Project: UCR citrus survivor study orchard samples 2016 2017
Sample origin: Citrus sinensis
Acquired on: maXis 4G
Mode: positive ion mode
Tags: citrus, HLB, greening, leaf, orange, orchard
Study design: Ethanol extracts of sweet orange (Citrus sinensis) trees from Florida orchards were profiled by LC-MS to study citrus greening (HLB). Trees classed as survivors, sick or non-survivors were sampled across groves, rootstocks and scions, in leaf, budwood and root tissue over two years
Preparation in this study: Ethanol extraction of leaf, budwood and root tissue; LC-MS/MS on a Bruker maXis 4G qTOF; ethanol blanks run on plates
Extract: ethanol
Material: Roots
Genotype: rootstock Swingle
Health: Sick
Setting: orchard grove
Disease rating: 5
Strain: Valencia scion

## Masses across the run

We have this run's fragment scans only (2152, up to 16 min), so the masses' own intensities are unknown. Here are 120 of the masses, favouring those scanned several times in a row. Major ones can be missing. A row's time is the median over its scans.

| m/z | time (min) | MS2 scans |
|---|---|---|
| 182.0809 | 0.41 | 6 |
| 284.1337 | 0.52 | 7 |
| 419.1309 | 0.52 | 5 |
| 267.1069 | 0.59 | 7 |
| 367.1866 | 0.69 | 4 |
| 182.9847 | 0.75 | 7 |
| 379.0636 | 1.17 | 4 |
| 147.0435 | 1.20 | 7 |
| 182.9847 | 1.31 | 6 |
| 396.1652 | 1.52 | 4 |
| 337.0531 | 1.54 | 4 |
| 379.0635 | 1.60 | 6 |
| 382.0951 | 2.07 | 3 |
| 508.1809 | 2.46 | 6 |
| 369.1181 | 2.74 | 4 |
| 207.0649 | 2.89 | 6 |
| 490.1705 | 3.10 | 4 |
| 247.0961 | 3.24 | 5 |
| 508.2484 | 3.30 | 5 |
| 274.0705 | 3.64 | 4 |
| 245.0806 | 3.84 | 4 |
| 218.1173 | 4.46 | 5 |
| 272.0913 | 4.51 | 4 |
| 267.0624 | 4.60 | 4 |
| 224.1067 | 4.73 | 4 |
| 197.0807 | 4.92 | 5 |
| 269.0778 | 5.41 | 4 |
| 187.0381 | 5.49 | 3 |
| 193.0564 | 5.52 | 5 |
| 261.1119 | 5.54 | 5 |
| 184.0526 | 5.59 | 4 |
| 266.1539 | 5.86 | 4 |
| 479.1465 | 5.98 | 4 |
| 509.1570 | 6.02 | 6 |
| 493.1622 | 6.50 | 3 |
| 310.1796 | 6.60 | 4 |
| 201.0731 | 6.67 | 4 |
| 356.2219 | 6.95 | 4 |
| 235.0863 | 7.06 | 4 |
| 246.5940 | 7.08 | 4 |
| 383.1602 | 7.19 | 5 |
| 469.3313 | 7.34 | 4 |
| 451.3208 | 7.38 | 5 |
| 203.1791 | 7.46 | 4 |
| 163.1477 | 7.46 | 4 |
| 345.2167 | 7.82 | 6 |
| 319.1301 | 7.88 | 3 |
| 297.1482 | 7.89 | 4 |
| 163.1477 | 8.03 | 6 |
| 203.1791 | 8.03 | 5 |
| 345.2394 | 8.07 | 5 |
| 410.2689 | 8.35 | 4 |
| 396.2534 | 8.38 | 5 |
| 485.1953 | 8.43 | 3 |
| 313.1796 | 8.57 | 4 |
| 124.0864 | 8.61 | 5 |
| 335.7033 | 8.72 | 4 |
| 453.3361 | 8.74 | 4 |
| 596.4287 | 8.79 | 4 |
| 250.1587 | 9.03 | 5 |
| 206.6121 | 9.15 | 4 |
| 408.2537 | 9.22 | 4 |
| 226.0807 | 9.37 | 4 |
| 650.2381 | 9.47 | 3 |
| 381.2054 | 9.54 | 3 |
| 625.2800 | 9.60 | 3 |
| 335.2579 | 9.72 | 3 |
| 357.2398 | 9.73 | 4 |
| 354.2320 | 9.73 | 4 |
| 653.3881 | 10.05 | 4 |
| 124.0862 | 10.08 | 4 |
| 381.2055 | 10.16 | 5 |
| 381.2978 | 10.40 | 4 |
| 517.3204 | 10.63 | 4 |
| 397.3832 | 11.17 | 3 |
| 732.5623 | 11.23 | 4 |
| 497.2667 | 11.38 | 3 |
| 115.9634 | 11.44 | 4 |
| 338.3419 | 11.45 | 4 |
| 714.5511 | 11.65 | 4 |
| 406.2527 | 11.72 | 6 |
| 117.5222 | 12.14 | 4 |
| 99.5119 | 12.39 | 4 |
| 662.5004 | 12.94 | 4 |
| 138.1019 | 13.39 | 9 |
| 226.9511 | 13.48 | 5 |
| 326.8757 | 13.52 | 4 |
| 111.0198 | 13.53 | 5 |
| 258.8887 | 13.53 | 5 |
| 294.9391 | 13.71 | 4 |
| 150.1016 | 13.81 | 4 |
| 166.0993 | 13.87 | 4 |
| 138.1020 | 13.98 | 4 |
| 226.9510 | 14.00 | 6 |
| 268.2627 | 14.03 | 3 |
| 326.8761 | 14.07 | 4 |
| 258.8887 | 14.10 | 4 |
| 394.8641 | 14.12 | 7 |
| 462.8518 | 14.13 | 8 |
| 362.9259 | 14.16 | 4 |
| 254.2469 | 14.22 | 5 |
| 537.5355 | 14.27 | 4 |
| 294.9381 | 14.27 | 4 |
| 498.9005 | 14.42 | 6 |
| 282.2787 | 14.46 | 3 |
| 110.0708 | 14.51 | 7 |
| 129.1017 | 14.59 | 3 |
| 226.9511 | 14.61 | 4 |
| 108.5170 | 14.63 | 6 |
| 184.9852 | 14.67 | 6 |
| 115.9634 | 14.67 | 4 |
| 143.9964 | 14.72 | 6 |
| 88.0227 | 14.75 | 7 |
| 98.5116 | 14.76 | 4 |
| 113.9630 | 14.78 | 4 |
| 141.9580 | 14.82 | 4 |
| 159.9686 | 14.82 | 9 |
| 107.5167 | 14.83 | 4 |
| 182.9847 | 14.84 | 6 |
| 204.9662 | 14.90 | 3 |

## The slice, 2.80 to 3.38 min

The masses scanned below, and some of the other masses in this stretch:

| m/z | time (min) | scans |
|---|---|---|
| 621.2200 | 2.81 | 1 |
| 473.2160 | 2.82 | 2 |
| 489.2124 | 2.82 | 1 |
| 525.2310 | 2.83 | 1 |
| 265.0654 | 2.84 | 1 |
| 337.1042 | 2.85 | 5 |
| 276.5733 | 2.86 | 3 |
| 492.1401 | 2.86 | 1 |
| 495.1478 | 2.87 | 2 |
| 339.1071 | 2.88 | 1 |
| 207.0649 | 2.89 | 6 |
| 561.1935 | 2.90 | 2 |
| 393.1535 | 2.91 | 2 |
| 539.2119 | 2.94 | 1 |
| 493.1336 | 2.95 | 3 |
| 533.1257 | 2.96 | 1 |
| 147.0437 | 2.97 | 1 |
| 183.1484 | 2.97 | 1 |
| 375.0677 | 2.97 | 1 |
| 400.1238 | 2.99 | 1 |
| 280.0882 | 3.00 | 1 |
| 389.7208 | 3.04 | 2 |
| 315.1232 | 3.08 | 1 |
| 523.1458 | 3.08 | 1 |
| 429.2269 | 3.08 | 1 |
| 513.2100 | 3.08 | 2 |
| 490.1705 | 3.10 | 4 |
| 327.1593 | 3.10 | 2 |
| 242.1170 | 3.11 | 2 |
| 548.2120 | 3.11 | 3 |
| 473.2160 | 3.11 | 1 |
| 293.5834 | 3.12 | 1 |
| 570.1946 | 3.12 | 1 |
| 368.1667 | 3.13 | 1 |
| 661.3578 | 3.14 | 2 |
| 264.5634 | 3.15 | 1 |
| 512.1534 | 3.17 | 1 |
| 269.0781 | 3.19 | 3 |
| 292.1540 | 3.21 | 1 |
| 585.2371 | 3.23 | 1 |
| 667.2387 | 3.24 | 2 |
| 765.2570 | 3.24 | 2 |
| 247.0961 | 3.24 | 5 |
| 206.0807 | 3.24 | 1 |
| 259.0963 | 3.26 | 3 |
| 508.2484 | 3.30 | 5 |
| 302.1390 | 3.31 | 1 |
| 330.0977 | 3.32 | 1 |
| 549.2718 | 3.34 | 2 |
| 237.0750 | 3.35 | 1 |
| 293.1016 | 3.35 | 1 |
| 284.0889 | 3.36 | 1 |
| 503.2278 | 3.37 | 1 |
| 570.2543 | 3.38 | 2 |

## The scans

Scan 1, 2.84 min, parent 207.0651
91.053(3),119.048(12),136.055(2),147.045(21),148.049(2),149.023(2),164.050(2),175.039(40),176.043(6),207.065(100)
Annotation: Composition C11H11O4+; not identified further. Likely class: Cinnamic acids and derivatives.
Fragment ions: 207.065 C11H11O4+ (precursor); 175.039 C10H7O3+ (CH4O lost); 149.023 C8H5O3+ (C3H6O lost); 147.045 C9H7O2+ (C2H4O2 lost); 119.048 C8H7O+ (C3H4O3 lost); 91.053 C7H7+

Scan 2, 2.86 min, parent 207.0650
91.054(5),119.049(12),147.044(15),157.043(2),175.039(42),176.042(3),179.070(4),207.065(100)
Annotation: Composition C11H11O4+; not identified further. Likely class: Cinnamic acids and derivatives.
Fragment ions: 207.065 C11H11O4+ (precursor); 179.070 C10H11O3+ (CO lost); 175.039 C10H7O3+ (CH4O lost); 147.044 C9H7O2+ (C2H4O2 lost); 119.049 C8H7O+ (C3H4O3 lost); 91.054 C7H7+

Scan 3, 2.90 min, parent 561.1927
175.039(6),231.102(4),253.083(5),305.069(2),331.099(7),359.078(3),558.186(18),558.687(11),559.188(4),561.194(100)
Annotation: Best ion formula, uncertain: C26H34NaO12+. This scan alone may not settle the call.

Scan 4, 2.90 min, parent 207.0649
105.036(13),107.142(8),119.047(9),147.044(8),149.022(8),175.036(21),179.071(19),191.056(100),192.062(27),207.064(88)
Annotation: Best ion formula, uncertain: C11H11O4+.

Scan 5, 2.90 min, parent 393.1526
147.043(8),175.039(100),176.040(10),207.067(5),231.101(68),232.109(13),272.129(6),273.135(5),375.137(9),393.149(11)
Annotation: Ion C20H25O8+, likely [M+H]+ of C20H24O8; structure open.
Fragment ions: 393.149 C20H25O8+ (precursor); 231.101 C14H15O3+; 175.039 C10H7O3+; 147.043 C9H7O2+
Structure candidates for C20H24O8 [M+H]+, most likely first: 0.14 CC(C)=CCc1cc2ccc(=O)oc2cc1OC1OC(CO)C(O)C(O)C1O; 0.07 CC(C)=CCc1c(OC2(O)C(CO)OCC(O)C2O)ccc2ccc(=O)oc12; 0.05 CC(C)=CCc1ccc2oc(=O)c(OC3OC(CO)C(O)C(O)C3O)cc2c1; 0.04 CC(C)=CCc1c(OC2OC(CO)C(O)C(O)C2O)ccc2ccc(=O)oc12; 0.70 not listed

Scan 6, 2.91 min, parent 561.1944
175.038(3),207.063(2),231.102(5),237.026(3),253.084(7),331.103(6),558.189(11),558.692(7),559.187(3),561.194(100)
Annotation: Best ion formula, uncertain: C26H34NaO12+.
Fragment ions: 561.194 C26H34NaO12+ (precursor); 331.103 C14H19O9+; 231.102 C14H15O3+; 175.038 C10H7O3+

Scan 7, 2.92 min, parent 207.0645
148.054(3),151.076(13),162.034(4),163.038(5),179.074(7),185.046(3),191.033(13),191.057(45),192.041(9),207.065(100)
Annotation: Composition C11H11O4+; not identified further. This scan alone may not settle the call.

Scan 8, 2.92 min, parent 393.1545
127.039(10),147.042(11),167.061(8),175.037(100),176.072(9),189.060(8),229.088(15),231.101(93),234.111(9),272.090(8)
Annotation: Best ion formula, uncertain: C20H25O8+.
Fragment ions: 231.101 C14H15O3+; 175.037 C10H7O3+; 127.039 C6H7O3+
Structure candidates for C20H24O8 [M+H]+, most likely first: 0.05 CC(C)=CCc1cc2ccc(=O)oc2cc1OC1OC(CO)C(O)C(O)C1O; 0.05 CC(C)=CCc1c(OC2(O)C(CO)OCC(O)C2O)ccc2ccc(=O)oc12; 0.90 not listed

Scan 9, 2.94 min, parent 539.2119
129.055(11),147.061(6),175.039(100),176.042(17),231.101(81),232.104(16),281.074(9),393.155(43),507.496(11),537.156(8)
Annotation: Best ion formula, uncertain: C26H35O12+. This scan alone may not settle the call.
Fragment ions: 393.155 C20H25O8+; 231.101 C14H15O3+; 175.039 C10H7O3+; 129.055 C6H9O3+

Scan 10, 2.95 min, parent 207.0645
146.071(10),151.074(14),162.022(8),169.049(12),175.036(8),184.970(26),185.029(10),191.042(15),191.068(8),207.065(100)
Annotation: Composition C11H11O4+; not identified further. This scan alone may not settle the call.

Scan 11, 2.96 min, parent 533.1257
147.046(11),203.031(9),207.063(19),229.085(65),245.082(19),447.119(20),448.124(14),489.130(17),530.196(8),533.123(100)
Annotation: Best ion formula, uncertain: C23H26NaO13+.
Fragment ions: 533.123 C23H26NaO13+ (precursor); 245.082 C14H13O4+; 203.031 C9H8NaO4+

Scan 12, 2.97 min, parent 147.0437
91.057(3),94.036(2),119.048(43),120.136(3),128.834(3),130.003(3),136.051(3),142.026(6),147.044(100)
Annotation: Composition C9H7O2+; not identified further. This scan alone may not settle the call.
Fragment ions: 147.044 C9H7O2+ (precursor); 119.048 C8H7O+ (CO lost)

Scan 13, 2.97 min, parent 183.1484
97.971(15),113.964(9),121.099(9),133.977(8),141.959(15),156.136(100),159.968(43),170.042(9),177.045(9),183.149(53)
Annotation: Composition C10H19N2O+; not identified further. This scan alone may not settle the call. Some main peaks are unassigned, so the spectrum may be mixed.

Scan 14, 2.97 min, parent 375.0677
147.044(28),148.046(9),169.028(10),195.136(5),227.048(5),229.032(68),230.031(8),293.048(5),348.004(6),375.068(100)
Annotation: Best ion formula, uncertain: C16H16NaO9+. This scan alone may not settle the call.
Fragment ions: 375.068 C16H16NaO9+ (precursor); 147.044 C9H7O2+
Structure candidates for C16H16O9 [M+Na]+, most likely first: 0.11 COC(=O)CC(C(=O)O)C(OC(=O)C=Cc1ccc(O)cc1)C(=O)O; 0.89 not listed

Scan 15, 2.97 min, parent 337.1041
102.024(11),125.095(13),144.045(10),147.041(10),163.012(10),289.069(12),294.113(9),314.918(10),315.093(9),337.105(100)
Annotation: Composition C18H18NaO5+; not identified further. This ion alone may not settle the call.

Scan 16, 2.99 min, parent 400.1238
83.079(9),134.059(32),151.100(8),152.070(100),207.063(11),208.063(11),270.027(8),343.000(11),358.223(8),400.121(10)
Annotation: Ion C17H22NO10+, likely [M+H]+ of C17H21NO10; structure open. This scan alone may not settle the call.
Fragment ions: 400.121 C17H22NO10+ (precursor); 152.070 C8H10NO2+; 134.059 C8H8NO+
Structure candidates for C17H21NO10 [M+H]+, most likely first: 0.12 CNc1ccccc1C(=O)OC1OC(COC(=O)CC(=O)O)C(O)C(O)C1O (in silico); 0.88 not listed

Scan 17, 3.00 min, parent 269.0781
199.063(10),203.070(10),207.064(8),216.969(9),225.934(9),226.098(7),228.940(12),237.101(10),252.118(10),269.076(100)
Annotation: Composition C14H14NaO4+; not identified further. This ion alone may not settle the call.

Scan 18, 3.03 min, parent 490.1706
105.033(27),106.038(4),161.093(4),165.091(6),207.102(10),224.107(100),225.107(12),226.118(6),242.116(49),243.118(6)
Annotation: Ion C24H28NO10+, likely [M+H]+ of C24H27NO10; structure open.
Fragment ions: 242.116 C15H16NO2+; 224.107 C15H14NO+; 207.102 C12H15O3+; 165.091 C10H13O2+; 105.033 C7H5O+
Structure candidates for C24H27NO10 [M+H]+, most likely first: 0.19 O=C(O)CC(=O)OCC1OC(OC(CNC(=O)c2ccccc2)c2ccccc2)C(O)C(O)C1O (in silico); 0.81 not listed

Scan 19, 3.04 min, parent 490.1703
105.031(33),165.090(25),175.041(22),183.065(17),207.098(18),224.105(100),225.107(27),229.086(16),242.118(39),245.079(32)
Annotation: Ion C24H28NO10+, likely [M+H]+ of C24H27NO10; structure open. This scan alone may not settle the call.
Fragment ions: 245.079 C14H13O4+; 242.118 C15H16NO2+; 229.086 C14H13O3+; 224.105 C15H14NO+; 183.065 C9H11O4+; 165.090 C10H13O2+
Structure candidates for C24H27NO10 [M+H]+, most likely first: 0.14 O=C(O)CC(=O)OCC1OC(OC(CNC(=O)c2ccccc2)c2ccccc2)C(O)C(O)C1O (in silico); 0.86 not listed

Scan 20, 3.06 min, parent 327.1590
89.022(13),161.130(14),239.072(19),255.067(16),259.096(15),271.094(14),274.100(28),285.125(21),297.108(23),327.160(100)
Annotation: Composition C20H23O4+; not identified further.

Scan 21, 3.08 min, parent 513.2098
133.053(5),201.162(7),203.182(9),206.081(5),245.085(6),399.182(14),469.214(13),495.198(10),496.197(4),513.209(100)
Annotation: Best ion formula, uncertain: C26H34NaO9+. This scan alone may not settle the call.
Fragment ions: 513.209 C26H34NaO9+ (precursor); 495.198 C26H32NaO8+ (H2O lost); 469.214 C25H34NaO7+ (CO2 lost); 399.182 C23H27O6+; 245.085 C7H17O9+

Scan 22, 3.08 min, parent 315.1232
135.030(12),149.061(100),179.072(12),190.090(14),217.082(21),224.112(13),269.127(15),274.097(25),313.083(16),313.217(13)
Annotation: Best ion formula, uncertain: C18H19O5+. This scan alone may not settle the call. Some main peaks are unassigned, so the spectrum may be mixed.

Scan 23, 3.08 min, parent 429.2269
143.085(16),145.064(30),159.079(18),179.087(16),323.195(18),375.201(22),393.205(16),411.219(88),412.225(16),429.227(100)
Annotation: Best ion formula, uncertain: C25H33O6+.

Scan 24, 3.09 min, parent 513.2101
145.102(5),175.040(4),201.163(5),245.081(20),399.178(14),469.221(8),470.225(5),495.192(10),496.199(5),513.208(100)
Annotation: Best ion formula, uncertain: C26H34NaO9+. This scan alone may not settle the call.
Fragment ions: 513.208 C26H34NaO9+ (precursor); 469.221 C25H34NaO7+ (CO2 lost); 245.081 C14H13O4+; 145.102 C11H13+

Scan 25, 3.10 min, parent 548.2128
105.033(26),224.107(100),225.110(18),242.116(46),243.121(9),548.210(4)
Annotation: Best ion formula, uncertain: C27H34NO11+. This scan alone may not settle the call.
Fragment ions: 548.210 C27H34NO11+ (precursor); 242.116 C15H16NO2+; 224.107 C15H14NO+; 105.033 C7H5O+
Structure candidates for C27H33NO11 [M+H]+, most likely first: 0.12 C=Cc1ccc(C=Nc2ccc(OC3OC(CO)C(OC4OC(CO)C(O)C(O)C4O)C(O)C3O)cc2)cc1; 0.88 not listed

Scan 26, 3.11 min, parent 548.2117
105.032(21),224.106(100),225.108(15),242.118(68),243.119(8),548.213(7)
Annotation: Best ion formula, uncertain: C27H34NO11+. This scan alone may not settle the call.
Fragment ions: 548.213 C27H34NO11+ (precursor); 242.118 C15H16NO2+; 224.106 C15H14NO+; 105.032 C7H5O+
Structure candidates for C27H33NO11 [M+H]+, most likely first: 0.12 C=Cc1ccc(C=Nc2ccc(OC3OC(CO)C(OC4OC(CO)C(O)C(O)C4O)C(O)C3O)cc2)cc1; 0.88 not listed

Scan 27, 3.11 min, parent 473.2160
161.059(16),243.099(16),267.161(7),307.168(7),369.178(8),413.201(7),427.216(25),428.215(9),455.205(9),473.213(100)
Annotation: Best ion formula, uncertain: C26H33O8+.

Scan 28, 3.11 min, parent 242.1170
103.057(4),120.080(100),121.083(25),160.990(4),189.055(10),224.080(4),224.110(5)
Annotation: Ion C15H16NO2+, likely [M+H]+ of C15H15NO2; structure open. This scan alone may not settle the call.
Fragment ions: 120.080 C8H10N+

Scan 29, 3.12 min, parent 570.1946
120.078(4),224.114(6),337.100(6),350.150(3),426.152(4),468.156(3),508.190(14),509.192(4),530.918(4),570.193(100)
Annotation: Composition C27H33NNaO11+; not identified further. This scan alone may not settle the call.

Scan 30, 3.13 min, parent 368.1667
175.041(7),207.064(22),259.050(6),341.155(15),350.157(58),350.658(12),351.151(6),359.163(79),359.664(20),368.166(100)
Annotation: Mass differences fit H2O to 350.157, HCN to 341.155.

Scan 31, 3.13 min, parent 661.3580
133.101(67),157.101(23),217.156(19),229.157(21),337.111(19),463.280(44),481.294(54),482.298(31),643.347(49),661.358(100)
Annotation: Best ion formula, uncertain: C36H53O11+.
Fragment ions: 661.358 C36H53O11+ (precursor); 643.347 C36H51O10+ (H2O lost); 481.294 C30H41O5+; 463.280 C30H39O4+; 337.111 C13H21O10+; 229.157 C16H21O+; 217.156 C15H21O+; 157.101 C12H13+; 133.101 C10H13+

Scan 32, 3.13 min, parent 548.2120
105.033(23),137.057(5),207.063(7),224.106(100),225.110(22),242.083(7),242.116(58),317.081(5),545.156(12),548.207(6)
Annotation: Best ion formula, uncertain: C27H34NO11+. This scan alone may not settle the call.
Fragment ions: 548.207 C27H34NO11+ (precursor); 242.116 C15H16NO2+; 224.106 C15H14NO+; 105.033 C7H5O+
Structure candidates for C27H33NO11 [M+H]+, most likely first: 0.12 C=Cc1ccc(C=Nc2ccc(OC3OC(CO)C(OC4OC(CO)C(O)C(O)C4O)C(O)C3O)cc2)cc1; 0.88 not listed

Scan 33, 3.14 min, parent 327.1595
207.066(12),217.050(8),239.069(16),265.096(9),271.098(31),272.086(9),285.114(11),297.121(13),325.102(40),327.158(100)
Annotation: Best ion formula, uncertain: C20H23O4+.

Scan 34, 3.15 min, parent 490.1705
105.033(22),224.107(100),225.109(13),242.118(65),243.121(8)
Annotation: Best ion formula, uncertain: C24H28NO10+.
Fragment ions: 242.118 C15H16NO2+; 224.107 C15H14NO+; 105.033 C7H5O+

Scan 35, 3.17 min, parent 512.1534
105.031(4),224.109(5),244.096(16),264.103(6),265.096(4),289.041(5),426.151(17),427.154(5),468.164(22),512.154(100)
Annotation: Elutes with scan 18, and the two masses fit one molecule, C24H27NO10, as [M+H]+ there and [M+Na]+ here. That would make the ion C24H27NNaO10+.
Fragment ions: 512.154 C24H27NNaO10+ (precursor); 468.164 C23H27NNaO8+ (CO2 lost); 426.151 C21H25NNaO7+ (C3H2O3 lost); 105.031 C5H6NaO+

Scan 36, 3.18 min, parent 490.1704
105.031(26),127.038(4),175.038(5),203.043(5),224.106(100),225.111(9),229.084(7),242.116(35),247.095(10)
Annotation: Ion C24H28NO10+, likely [M+H]+ of C24H27NO10; structure open.
Fragment ions: 247.095 C14H15O4+; 242.116 C15H16NO2+; 229.084 C14H13O3+; 224.106 C15H14NO+; 175.038 C10H7O3+; 127.038 C6H7O3+
Structure candidates for C24H27NO10 [M+H]+, most likely first: 0.19 O=C(O)CC(=O)OCC1OC(OC(CNC(=O)c2ccccc2)c2ccccc2)C(O)C(O)C1O (in silico); 0.81 not listed

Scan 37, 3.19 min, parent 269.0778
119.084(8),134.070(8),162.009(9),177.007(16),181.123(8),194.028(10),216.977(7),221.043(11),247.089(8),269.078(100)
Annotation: Composition C14H14NaO4+; not identified further. This ion alone may not settle the call.

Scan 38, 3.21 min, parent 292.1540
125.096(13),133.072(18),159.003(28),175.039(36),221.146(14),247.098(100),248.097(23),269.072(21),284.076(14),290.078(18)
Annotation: Ion C16H22NO4+, likely [M+H]+ of C16H21NO4; structure open.

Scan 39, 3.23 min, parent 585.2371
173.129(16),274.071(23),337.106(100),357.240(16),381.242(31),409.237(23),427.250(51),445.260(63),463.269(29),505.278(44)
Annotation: Mass differences fit SO3 to 505.278.

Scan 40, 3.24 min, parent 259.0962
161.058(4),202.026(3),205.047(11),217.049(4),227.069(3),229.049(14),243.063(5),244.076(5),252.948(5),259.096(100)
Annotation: Composition C15H15O4+; not identified further.

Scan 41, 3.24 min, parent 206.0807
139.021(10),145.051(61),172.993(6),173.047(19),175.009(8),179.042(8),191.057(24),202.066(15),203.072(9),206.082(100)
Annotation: Ion C11H12NO3+, likely [M+H]+ of C11H11NO3; structure open.
Structure candidates for C11H11NO3 [M+H]+, most likely first: 0.08 Swietenidin B, COc1c(OC)c2ccccc2[nH]c1=O; 0.03 COc1c(C)c(O)nc2c(O)cccc12 (in silico); 0.89 not listed

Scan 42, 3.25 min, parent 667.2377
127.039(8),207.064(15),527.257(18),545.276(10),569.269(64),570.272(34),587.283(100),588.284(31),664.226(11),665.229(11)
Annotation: Best ion formula, uncertain: C30H44NaO13S+. This scan alone may not settle the call.
Fragment ions: 587.283 C30H44NaO10+ (SO3 lost); 569.269 C30H42NaO9+ (H2O4S lost); 527.257 C28H40NaO8+; 207.064 C11H11O4+; 127.039 C6H7O3+

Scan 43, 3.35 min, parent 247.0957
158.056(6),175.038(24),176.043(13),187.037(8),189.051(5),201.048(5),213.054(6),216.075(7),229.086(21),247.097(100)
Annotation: Composition C14H15O4+; not identified further.
Fragment ions: 247.097 C14H15O4+ (precursor); 229.086 C14H13O3+ (H2O lost); 213.054 C13H9O3+; 187.037 C11H7O3+ (C3H8O lost); 175.038 C10H7O3+ (C4H8O lost)
Structure candidates for C14H14O4 [M+H]+, most likely first: 0.18 Aegelinol, CC1(C)Oc2cc3oc(=O)ccc3cc2CC1O; 0.09 Marmesin, CC(C)(O)C1Cc2cc3ccc(=O)oc3cc2O1; 0.08 CC1(C)Oc2ccc3ccc(=O)oc3c2CC1O; 0.65 not listed

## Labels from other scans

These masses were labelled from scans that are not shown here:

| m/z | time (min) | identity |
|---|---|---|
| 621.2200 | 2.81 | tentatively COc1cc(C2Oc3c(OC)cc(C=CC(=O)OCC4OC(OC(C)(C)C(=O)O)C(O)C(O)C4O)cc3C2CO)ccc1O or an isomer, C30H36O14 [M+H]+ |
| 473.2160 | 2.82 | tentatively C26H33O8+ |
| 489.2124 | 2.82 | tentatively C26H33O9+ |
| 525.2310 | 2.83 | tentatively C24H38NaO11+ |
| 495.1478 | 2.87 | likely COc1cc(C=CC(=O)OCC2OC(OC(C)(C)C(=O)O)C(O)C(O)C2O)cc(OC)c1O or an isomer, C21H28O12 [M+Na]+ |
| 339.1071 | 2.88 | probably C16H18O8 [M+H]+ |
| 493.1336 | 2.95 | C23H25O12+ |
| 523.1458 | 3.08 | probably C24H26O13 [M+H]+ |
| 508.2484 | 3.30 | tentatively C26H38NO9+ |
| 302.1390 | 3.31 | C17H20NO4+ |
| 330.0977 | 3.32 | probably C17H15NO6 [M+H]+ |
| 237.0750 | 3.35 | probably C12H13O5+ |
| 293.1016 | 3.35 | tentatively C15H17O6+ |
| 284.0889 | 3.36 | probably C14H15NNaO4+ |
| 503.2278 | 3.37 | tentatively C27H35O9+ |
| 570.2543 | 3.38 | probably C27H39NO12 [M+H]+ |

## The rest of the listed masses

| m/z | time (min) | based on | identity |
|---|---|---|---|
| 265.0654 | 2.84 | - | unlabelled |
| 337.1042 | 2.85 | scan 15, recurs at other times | probably C18H18NaO5+ (perhaps background, or a peak's tail) |
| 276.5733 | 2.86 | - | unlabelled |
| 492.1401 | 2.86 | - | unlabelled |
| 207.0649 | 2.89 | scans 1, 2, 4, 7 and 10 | C11H11O4+ |
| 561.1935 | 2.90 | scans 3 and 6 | tentatively C26H34NaO12+ |
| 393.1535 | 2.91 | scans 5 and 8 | probably C20H24O8 [M+H]+ |
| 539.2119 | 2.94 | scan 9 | tentatively C26H35O12+ |
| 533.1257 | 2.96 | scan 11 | tentatively C23H26NaO13+ |
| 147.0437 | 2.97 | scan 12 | probably C9H7O2+ |
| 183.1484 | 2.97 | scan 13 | probably C10H19N2O+ (the spectrum may be mixed) |
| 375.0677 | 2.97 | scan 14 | tentatively C16H16NaO9+ |
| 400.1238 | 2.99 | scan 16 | probably C17H21NO10 [M+H]+ |
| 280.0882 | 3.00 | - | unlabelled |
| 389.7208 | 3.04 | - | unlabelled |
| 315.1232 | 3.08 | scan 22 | tentatively C18H19O5+ (the spectrum may be mixed) |
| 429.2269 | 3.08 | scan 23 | tentatively C25H33O6+ |
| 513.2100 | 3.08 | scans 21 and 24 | tentatively C26H34NaO9+ |
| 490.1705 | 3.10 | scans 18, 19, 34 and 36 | probably C24H27NO10 [M+H]+ |
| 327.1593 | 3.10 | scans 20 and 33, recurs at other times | probably C20H23O4+ (perhaps background, or a peak's tail) |
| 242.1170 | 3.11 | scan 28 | probably C15H15NO2 [M+H]+ |
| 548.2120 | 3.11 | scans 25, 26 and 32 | tentatively C27H34NO11+ |
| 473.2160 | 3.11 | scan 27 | tentatively C26H33O8+ |
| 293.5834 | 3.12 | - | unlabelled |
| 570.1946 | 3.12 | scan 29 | probably C27H33NNaO11+ |
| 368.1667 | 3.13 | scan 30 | unlabelled |
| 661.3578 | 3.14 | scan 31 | tentatively C36H53O11+ |
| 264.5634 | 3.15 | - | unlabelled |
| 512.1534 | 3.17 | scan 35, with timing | probably [M+Na]+ of the molecule that gives 490.1705 (C24H27NO10) |
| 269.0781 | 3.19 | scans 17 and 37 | probably C14H14NaO4+ |
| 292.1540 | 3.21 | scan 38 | probably C16H21NO4 [M+H]+ |
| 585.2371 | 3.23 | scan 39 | unlabelled |
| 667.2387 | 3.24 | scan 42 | tentatively C30H44NaO13S+ |
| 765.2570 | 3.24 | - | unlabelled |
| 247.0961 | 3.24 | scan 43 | C14H15O4+ |
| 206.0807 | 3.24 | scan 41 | probably C11H11NO3 [M+H]+ |
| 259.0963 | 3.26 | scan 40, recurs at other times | probably C15H15O4+ (perhaps background, or a peak's tail) |
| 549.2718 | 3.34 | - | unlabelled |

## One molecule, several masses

- At 3.10 min, 2 masses probably come from one molecule, C24H27NO10: 490.1705 [M+H]+ and 512.1534 [M+Na]+.